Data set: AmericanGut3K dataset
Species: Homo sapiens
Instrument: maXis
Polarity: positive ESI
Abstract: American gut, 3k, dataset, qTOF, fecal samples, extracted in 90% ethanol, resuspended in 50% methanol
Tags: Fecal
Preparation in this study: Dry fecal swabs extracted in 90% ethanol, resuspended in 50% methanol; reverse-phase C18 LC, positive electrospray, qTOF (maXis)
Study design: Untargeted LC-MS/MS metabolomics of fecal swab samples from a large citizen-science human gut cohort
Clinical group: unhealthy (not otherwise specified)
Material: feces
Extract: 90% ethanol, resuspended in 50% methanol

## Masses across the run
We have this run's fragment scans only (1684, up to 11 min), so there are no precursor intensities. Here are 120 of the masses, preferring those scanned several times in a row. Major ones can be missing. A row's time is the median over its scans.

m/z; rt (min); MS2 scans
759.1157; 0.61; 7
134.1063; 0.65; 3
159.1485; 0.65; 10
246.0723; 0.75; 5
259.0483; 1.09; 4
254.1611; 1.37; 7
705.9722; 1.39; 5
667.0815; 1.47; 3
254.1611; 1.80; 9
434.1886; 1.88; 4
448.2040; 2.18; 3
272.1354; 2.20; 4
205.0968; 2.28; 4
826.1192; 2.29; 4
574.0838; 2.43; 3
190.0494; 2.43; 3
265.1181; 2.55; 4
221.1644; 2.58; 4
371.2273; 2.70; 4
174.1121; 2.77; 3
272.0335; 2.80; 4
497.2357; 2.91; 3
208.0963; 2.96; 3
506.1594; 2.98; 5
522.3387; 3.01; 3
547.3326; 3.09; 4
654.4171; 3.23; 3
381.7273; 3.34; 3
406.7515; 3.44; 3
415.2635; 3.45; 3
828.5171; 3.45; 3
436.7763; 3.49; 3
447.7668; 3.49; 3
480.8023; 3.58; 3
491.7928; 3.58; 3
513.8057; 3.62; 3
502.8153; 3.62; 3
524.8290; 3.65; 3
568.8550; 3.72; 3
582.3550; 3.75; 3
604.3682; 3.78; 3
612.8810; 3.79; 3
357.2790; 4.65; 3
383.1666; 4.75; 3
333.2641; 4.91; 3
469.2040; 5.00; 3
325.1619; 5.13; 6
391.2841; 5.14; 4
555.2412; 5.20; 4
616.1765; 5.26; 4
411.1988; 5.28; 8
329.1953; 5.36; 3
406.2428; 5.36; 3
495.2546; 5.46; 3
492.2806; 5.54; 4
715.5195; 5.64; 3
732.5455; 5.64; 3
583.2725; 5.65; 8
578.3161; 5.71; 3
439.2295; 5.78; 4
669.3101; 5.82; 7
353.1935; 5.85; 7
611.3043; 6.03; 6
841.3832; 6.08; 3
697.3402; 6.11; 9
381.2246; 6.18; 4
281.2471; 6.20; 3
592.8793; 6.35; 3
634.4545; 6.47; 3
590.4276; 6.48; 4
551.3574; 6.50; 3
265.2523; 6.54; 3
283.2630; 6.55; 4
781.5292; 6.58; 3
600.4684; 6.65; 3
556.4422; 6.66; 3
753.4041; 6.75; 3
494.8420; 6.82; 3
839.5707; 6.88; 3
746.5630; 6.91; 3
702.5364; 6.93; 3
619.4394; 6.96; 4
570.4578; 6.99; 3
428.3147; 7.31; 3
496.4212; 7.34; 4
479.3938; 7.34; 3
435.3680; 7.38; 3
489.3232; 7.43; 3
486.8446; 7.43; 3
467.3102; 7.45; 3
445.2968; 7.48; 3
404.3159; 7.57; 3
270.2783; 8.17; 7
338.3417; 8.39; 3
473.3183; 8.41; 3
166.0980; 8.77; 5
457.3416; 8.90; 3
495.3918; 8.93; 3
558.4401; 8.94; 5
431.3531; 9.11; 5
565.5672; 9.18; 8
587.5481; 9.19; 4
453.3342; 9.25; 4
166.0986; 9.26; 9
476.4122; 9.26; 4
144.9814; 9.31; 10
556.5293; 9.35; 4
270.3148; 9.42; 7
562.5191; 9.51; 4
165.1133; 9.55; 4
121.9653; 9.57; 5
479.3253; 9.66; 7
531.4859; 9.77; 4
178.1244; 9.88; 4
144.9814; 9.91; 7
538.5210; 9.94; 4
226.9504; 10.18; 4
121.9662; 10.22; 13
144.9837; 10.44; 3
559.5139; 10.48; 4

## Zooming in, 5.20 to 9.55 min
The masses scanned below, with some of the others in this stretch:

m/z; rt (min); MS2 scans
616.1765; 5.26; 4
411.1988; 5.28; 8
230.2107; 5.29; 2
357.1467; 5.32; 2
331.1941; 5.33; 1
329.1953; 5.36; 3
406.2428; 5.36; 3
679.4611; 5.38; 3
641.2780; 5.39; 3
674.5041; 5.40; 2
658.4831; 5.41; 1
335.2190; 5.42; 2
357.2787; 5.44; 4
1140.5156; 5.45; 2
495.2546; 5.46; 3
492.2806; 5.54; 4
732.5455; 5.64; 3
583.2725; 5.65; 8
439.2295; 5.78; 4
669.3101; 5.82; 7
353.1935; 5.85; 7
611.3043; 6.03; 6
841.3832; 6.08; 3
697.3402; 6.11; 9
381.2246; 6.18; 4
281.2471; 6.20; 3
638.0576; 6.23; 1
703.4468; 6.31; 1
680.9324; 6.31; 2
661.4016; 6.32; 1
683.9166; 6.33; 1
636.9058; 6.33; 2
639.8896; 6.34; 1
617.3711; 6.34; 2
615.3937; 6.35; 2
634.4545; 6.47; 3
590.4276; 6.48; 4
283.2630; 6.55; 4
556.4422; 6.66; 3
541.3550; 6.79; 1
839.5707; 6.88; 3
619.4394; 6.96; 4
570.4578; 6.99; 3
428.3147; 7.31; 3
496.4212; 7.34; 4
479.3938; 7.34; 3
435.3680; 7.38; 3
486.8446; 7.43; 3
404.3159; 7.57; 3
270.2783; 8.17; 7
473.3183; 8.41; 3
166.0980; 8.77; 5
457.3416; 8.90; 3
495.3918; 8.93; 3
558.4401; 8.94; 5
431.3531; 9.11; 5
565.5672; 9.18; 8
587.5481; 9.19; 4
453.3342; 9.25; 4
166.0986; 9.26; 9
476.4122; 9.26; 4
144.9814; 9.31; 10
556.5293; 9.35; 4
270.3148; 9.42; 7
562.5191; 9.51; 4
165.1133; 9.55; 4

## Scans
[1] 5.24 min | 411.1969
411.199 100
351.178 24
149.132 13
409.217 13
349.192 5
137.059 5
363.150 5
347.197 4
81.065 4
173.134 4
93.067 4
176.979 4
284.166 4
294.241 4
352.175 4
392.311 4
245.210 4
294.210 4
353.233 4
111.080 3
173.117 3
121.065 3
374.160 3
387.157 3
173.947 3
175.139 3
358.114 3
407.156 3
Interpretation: Ion formula C19H32NaO8+; adduct and structure open. A better scan would help confirm this.

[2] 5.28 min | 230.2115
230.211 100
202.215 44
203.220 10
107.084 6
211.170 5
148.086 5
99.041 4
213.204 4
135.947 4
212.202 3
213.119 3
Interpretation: C13H28NO2+; most likely C13H27NO2 as [M+H]+. No structure assigned. A better scan would help confirm this. (p = 0.92).
Assigned peaks:
- 202.215 = C12H28NO+ loss of CO
- 230.211 = precursor

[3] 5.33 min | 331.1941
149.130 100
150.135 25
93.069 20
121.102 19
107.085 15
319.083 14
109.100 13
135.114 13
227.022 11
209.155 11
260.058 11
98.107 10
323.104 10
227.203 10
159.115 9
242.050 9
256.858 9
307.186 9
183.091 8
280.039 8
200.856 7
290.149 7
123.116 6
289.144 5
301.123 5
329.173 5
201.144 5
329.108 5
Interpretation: Ion formula probably C17H31O4S+. A better scan would help confirm this. Some main peaks are unassigned, so the spectrum may be mixed.

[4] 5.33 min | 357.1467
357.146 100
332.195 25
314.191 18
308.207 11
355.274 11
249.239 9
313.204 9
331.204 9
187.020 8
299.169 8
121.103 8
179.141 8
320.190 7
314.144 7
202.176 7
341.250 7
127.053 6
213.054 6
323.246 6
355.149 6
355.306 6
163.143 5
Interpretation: Low-mass fragments fit 163.143 C7H19N2O2+, 127.053 C10H7+.

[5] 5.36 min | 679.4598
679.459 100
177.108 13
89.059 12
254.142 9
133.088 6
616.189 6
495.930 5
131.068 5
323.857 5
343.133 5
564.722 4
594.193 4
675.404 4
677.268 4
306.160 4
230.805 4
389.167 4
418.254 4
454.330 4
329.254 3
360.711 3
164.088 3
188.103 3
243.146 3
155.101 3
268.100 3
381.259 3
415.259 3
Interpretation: Ion formula probably C33H68NaO12+. This ion alone may not settle the call.

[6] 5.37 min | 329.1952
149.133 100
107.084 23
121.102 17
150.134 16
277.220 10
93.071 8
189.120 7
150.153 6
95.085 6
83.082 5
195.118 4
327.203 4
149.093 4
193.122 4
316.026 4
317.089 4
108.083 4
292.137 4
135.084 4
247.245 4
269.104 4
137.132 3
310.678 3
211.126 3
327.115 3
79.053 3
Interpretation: C17H29O6+; most likely C17H28O6 as [M+H]+. No structure assigned. A better scan would help confirm this. (p = 0.75).
Assigned peaks:
- 95.085 = C7H11+
- 121.102 = C9H13+
- 149.133 = C11H17+

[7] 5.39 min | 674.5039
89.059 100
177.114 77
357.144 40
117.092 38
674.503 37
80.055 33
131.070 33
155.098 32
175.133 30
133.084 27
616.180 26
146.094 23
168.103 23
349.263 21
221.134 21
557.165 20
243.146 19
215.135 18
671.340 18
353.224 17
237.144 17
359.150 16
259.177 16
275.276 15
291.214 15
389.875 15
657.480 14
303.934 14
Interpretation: Ion formula probably C33H72NO12+.

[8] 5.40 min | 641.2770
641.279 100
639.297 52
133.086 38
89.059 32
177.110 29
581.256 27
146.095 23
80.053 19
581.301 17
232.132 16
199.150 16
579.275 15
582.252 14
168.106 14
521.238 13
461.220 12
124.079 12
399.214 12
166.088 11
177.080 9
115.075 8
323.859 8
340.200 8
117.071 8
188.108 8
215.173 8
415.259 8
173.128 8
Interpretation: Losses from the precursor: C2H4O2 to 581.256. Low-mass fragments fit 115.075 C6H11O2+, 89.059 C4H9O2+. Possible markers: 89.059 (polyethylene glycol unit).

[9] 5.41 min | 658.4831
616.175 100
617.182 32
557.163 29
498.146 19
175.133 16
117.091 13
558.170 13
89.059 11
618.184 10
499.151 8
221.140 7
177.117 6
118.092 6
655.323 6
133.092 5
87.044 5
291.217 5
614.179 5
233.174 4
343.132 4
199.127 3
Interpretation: Low-mass fragments fit 89.059 C4H9O2+, 87.044 C4H7O2+.

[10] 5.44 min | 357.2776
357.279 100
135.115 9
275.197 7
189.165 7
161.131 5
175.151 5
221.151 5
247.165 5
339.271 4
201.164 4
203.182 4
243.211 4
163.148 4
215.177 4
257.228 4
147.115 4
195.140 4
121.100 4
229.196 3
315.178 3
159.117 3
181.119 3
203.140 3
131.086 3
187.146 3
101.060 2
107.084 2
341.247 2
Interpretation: Ion formula probably C24H37O2+. A better scan would help confirm this.

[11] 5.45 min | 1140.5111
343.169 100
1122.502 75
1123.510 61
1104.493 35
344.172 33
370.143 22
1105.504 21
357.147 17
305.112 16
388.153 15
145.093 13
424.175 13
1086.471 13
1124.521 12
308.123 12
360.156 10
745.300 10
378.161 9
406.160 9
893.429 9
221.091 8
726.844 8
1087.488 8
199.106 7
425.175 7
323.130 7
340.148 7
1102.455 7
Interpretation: [M+H]+ of C58H73N7O17: Anidulafungin, CCCCCOc1ccc(-c2ccc(-c3ccc(C(=O)NC4CC(O)C(O)NC(=O)C5C(O)C(C)CN5C(=O)C(C(C)O)NC(=O)C(C(O)C(O)c5ccc(O)cc5)NC(=O)C5CC(O)CN5C(=O)C(C(C)O)NC4=O)cc3)cc2)cc1, or an isomer much like it. (p = 1.00). Class: Carboxylic acids and derivatives.
Assigned peaks:
- 221.091 = C11H13N2O3+
- 340.148 = C15H22N3O6+
- 1086.471 = C58H68N7O14+ loss of 3 H2O
- 1087.488 = C55H71N6O17+ loss of C3H3N
- 1104.493 = C58H70N7O15+ loss of 2 H2O
- 1122.502 = C58H72N7O16+ loss of H2O
- 1123.510 = C58H73N7O16+•

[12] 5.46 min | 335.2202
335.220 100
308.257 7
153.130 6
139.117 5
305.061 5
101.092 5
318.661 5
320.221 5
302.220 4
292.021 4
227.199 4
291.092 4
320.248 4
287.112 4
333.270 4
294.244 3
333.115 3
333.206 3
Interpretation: Ion formula probably C20H31O4+. A better scan would help confirm this.

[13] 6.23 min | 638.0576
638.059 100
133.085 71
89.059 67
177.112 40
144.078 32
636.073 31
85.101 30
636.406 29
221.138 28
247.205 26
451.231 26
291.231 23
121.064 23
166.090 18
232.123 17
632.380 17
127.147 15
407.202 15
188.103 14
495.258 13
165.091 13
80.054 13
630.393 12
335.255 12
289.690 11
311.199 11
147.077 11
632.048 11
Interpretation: Low-mass fragments fit 89.059 C4H9O2+, 85.101 C6H13+. Possible markers: 89.059 (polyethylene glycol unit).

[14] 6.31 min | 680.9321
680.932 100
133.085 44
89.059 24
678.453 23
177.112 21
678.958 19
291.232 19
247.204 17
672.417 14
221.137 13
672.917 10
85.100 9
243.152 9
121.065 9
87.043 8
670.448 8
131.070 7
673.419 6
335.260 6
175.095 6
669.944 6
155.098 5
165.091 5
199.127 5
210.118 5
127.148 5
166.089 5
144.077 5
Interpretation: Low-mass fragments fit 165.091 C10H13O2+, 127.148 C9H19+, 121.065 C8H9O+, 89.059 C4H9O2+, 87.043 C4H7O2+, 85.100 C6H13+. Possible markers: 89.059 (polyethylene glycol unit).

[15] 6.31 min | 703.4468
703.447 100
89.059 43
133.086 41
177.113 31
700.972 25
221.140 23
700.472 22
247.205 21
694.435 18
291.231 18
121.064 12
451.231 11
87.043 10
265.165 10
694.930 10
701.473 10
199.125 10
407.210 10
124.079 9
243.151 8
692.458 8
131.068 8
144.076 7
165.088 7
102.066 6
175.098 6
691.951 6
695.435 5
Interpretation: Low-mass fragments fit 89.059 C4H9O2+, 87.043 C4H7O2+. Possible markers: 89.059 (polyethylene glycol unit).

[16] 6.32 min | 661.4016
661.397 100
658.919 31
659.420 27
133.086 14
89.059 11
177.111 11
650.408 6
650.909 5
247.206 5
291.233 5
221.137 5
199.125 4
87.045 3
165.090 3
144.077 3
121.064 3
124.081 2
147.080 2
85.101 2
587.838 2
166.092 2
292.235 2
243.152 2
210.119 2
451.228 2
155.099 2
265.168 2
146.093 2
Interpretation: Ion formula probably C30H61O15+.

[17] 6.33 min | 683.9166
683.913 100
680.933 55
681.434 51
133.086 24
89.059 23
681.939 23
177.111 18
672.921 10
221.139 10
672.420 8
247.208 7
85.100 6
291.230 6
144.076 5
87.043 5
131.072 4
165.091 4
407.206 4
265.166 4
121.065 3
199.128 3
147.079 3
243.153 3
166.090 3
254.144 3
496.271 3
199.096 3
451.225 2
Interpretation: Low-mass fragments fit 144.076 C5H10N3O2+, 121.065 C8H9O+, 89.059 C4H9O2+, 87.043 C4H7O2+, 85.100 C6H13+. Possible markers: 89.059 (polyethylene glycol unit).

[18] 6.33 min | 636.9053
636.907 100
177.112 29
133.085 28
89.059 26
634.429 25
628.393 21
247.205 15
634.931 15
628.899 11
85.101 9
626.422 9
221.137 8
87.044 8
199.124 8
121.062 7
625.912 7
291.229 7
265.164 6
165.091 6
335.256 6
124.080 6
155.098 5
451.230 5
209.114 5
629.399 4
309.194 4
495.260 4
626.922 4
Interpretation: Low-mass fragments fit 89.059 C4H9O2+, 87.044 C4H7O2+, 85.101 C6H13+. Possible markers: 89.059 (polyethylene glycol unit).

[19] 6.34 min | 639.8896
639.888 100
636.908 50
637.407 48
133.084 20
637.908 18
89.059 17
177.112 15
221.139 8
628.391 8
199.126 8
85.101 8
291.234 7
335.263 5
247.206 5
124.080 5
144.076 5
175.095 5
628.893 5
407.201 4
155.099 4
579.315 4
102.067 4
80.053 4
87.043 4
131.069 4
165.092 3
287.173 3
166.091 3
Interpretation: Low-mass fragments fit 144.076 C5H10N3O2+, 89.059 C4H9O2+, 87.043 C4H7O2+, 85.101 C6H13+. Possible markers: 89.059 (polyethylene glycol unit).

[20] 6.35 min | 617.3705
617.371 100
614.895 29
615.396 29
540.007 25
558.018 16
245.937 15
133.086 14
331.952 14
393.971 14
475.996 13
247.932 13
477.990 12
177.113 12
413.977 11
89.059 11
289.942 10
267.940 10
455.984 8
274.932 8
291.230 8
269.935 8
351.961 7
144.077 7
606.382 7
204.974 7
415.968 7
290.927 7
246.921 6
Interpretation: Low-mass fragments fit 89.059 C4H9O2+. Possible markers: 89.059 (polyethylene glycol unit).

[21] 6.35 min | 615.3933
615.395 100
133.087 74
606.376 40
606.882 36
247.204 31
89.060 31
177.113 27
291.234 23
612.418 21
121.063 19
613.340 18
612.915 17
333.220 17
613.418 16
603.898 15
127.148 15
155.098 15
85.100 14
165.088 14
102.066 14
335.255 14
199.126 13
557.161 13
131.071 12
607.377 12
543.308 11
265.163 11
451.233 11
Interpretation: Ion formula probably C29H59O13+. A better scan would help confirm this.

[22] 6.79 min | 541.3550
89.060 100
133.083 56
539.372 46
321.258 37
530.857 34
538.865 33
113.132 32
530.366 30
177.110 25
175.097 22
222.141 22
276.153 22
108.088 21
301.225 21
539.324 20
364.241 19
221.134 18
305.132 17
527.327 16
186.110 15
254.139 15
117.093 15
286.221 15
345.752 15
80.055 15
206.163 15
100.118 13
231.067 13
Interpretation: Low-mass fragments fit 113.132 C8H17+, 89.060 C4H9O2+. Possible markers: 89.060 (polyethylene glycol unit).

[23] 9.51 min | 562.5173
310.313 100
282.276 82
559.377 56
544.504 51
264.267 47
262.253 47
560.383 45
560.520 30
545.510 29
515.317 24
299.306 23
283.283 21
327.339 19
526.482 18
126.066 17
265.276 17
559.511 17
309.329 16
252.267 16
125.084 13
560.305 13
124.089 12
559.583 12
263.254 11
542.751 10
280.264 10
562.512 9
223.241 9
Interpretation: ceramide; Cer 36:3;O2; C36H67NO3; [M+H]+.
Assigned peaks:
- 223.241 = C16H31+
- 252.267 = C17H34N+
- 262.253 = C18H32N+
- 264.267 = C18H34N+
- 280.264 = C18H34NO+
- 544.504 = C36H66NO2+ loss of H2O
- 562.512 = precursor

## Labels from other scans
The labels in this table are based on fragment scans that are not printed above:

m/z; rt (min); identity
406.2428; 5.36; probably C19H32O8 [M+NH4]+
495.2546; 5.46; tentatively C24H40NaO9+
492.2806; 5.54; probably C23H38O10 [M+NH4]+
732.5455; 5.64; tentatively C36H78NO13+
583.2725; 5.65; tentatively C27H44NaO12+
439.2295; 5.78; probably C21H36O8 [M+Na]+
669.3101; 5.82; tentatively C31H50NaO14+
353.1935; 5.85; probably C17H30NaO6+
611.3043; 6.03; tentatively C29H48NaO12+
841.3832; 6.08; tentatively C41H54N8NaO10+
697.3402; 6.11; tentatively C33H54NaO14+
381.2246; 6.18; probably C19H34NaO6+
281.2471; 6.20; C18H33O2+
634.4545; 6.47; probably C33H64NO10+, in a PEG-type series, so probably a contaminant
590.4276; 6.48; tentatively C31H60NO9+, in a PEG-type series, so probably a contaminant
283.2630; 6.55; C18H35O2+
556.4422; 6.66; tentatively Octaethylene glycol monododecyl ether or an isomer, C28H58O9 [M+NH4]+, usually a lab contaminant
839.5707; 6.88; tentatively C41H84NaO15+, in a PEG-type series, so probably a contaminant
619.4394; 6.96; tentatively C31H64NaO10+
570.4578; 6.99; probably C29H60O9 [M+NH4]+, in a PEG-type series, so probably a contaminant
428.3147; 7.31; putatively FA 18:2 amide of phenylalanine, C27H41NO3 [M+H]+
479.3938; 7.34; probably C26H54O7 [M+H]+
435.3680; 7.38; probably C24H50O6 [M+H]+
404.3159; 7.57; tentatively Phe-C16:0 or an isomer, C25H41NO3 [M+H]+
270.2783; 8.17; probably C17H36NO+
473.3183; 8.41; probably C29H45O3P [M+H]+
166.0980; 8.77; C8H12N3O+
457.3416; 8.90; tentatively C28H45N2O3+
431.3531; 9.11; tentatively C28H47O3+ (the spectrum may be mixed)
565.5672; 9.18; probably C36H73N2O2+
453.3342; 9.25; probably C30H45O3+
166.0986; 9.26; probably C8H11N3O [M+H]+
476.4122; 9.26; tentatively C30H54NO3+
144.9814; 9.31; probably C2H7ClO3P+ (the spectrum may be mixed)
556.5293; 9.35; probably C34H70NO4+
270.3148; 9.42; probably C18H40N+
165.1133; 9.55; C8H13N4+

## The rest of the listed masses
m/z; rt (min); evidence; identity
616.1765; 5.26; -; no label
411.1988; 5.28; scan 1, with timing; probably [M+Na]+ of the molecule that gives 406.2428 (C19H32O8)
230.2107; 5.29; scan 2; probably C13H27NO2 [M+H]+
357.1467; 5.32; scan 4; no label
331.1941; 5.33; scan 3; tentatively C17H31O4S+ (the spectrum may be mixed)
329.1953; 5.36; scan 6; probably C17H28O6 [M+H]+
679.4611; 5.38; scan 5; tentatively C33H68NaO12+
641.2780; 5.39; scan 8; no label
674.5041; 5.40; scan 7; tentatively C33H72NO12+
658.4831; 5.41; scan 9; no label
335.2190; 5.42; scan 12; tentatively C20H31O4+
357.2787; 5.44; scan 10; tentatively C24H37O2+
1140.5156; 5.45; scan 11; Anidulafungin or an isomer, C58H73N7O17 [M+H]+
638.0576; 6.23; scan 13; no label
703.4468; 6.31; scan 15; no label
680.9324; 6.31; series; probably a PEG-type polymer or detergent, one of a series with steps of C2H4O
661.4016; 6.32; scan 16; tentatively C30H61O15+, in a PEG-type series, so probably a contaminant
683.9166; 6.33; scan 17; no label
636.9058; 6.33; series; probably a PEG-type polymer or detergent, one of a series with steps of C2H4O
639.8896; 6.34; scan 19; no label
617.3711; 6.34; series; probably a PEG-type polymer or detergent, one of a series with steps of C2H4O
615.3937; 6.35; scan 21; tentatively C29H59O13+
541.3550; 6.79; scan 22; no label
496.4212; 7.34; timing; probably [M+NH4]+ of the molecule that gives 479.3938 (C26H54O7)
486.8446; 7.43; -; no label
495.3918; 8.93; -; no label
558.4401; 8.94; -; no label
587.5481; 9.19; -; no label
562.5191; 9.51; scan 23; Cer 36:3;O2, C36H67NO3 [M+H]+

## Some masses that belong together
- At 5.36 min, 2 masses probably come from one molecule, C19H32O8: 406.2428 [M+NH4]+ and 411.1988 [M+Na]+.
- At 7.34 min, 2 masses probably come from one molecule, C26H54O7: 479.3938 [M+H]+ and 496.4212 [M+NH4]+.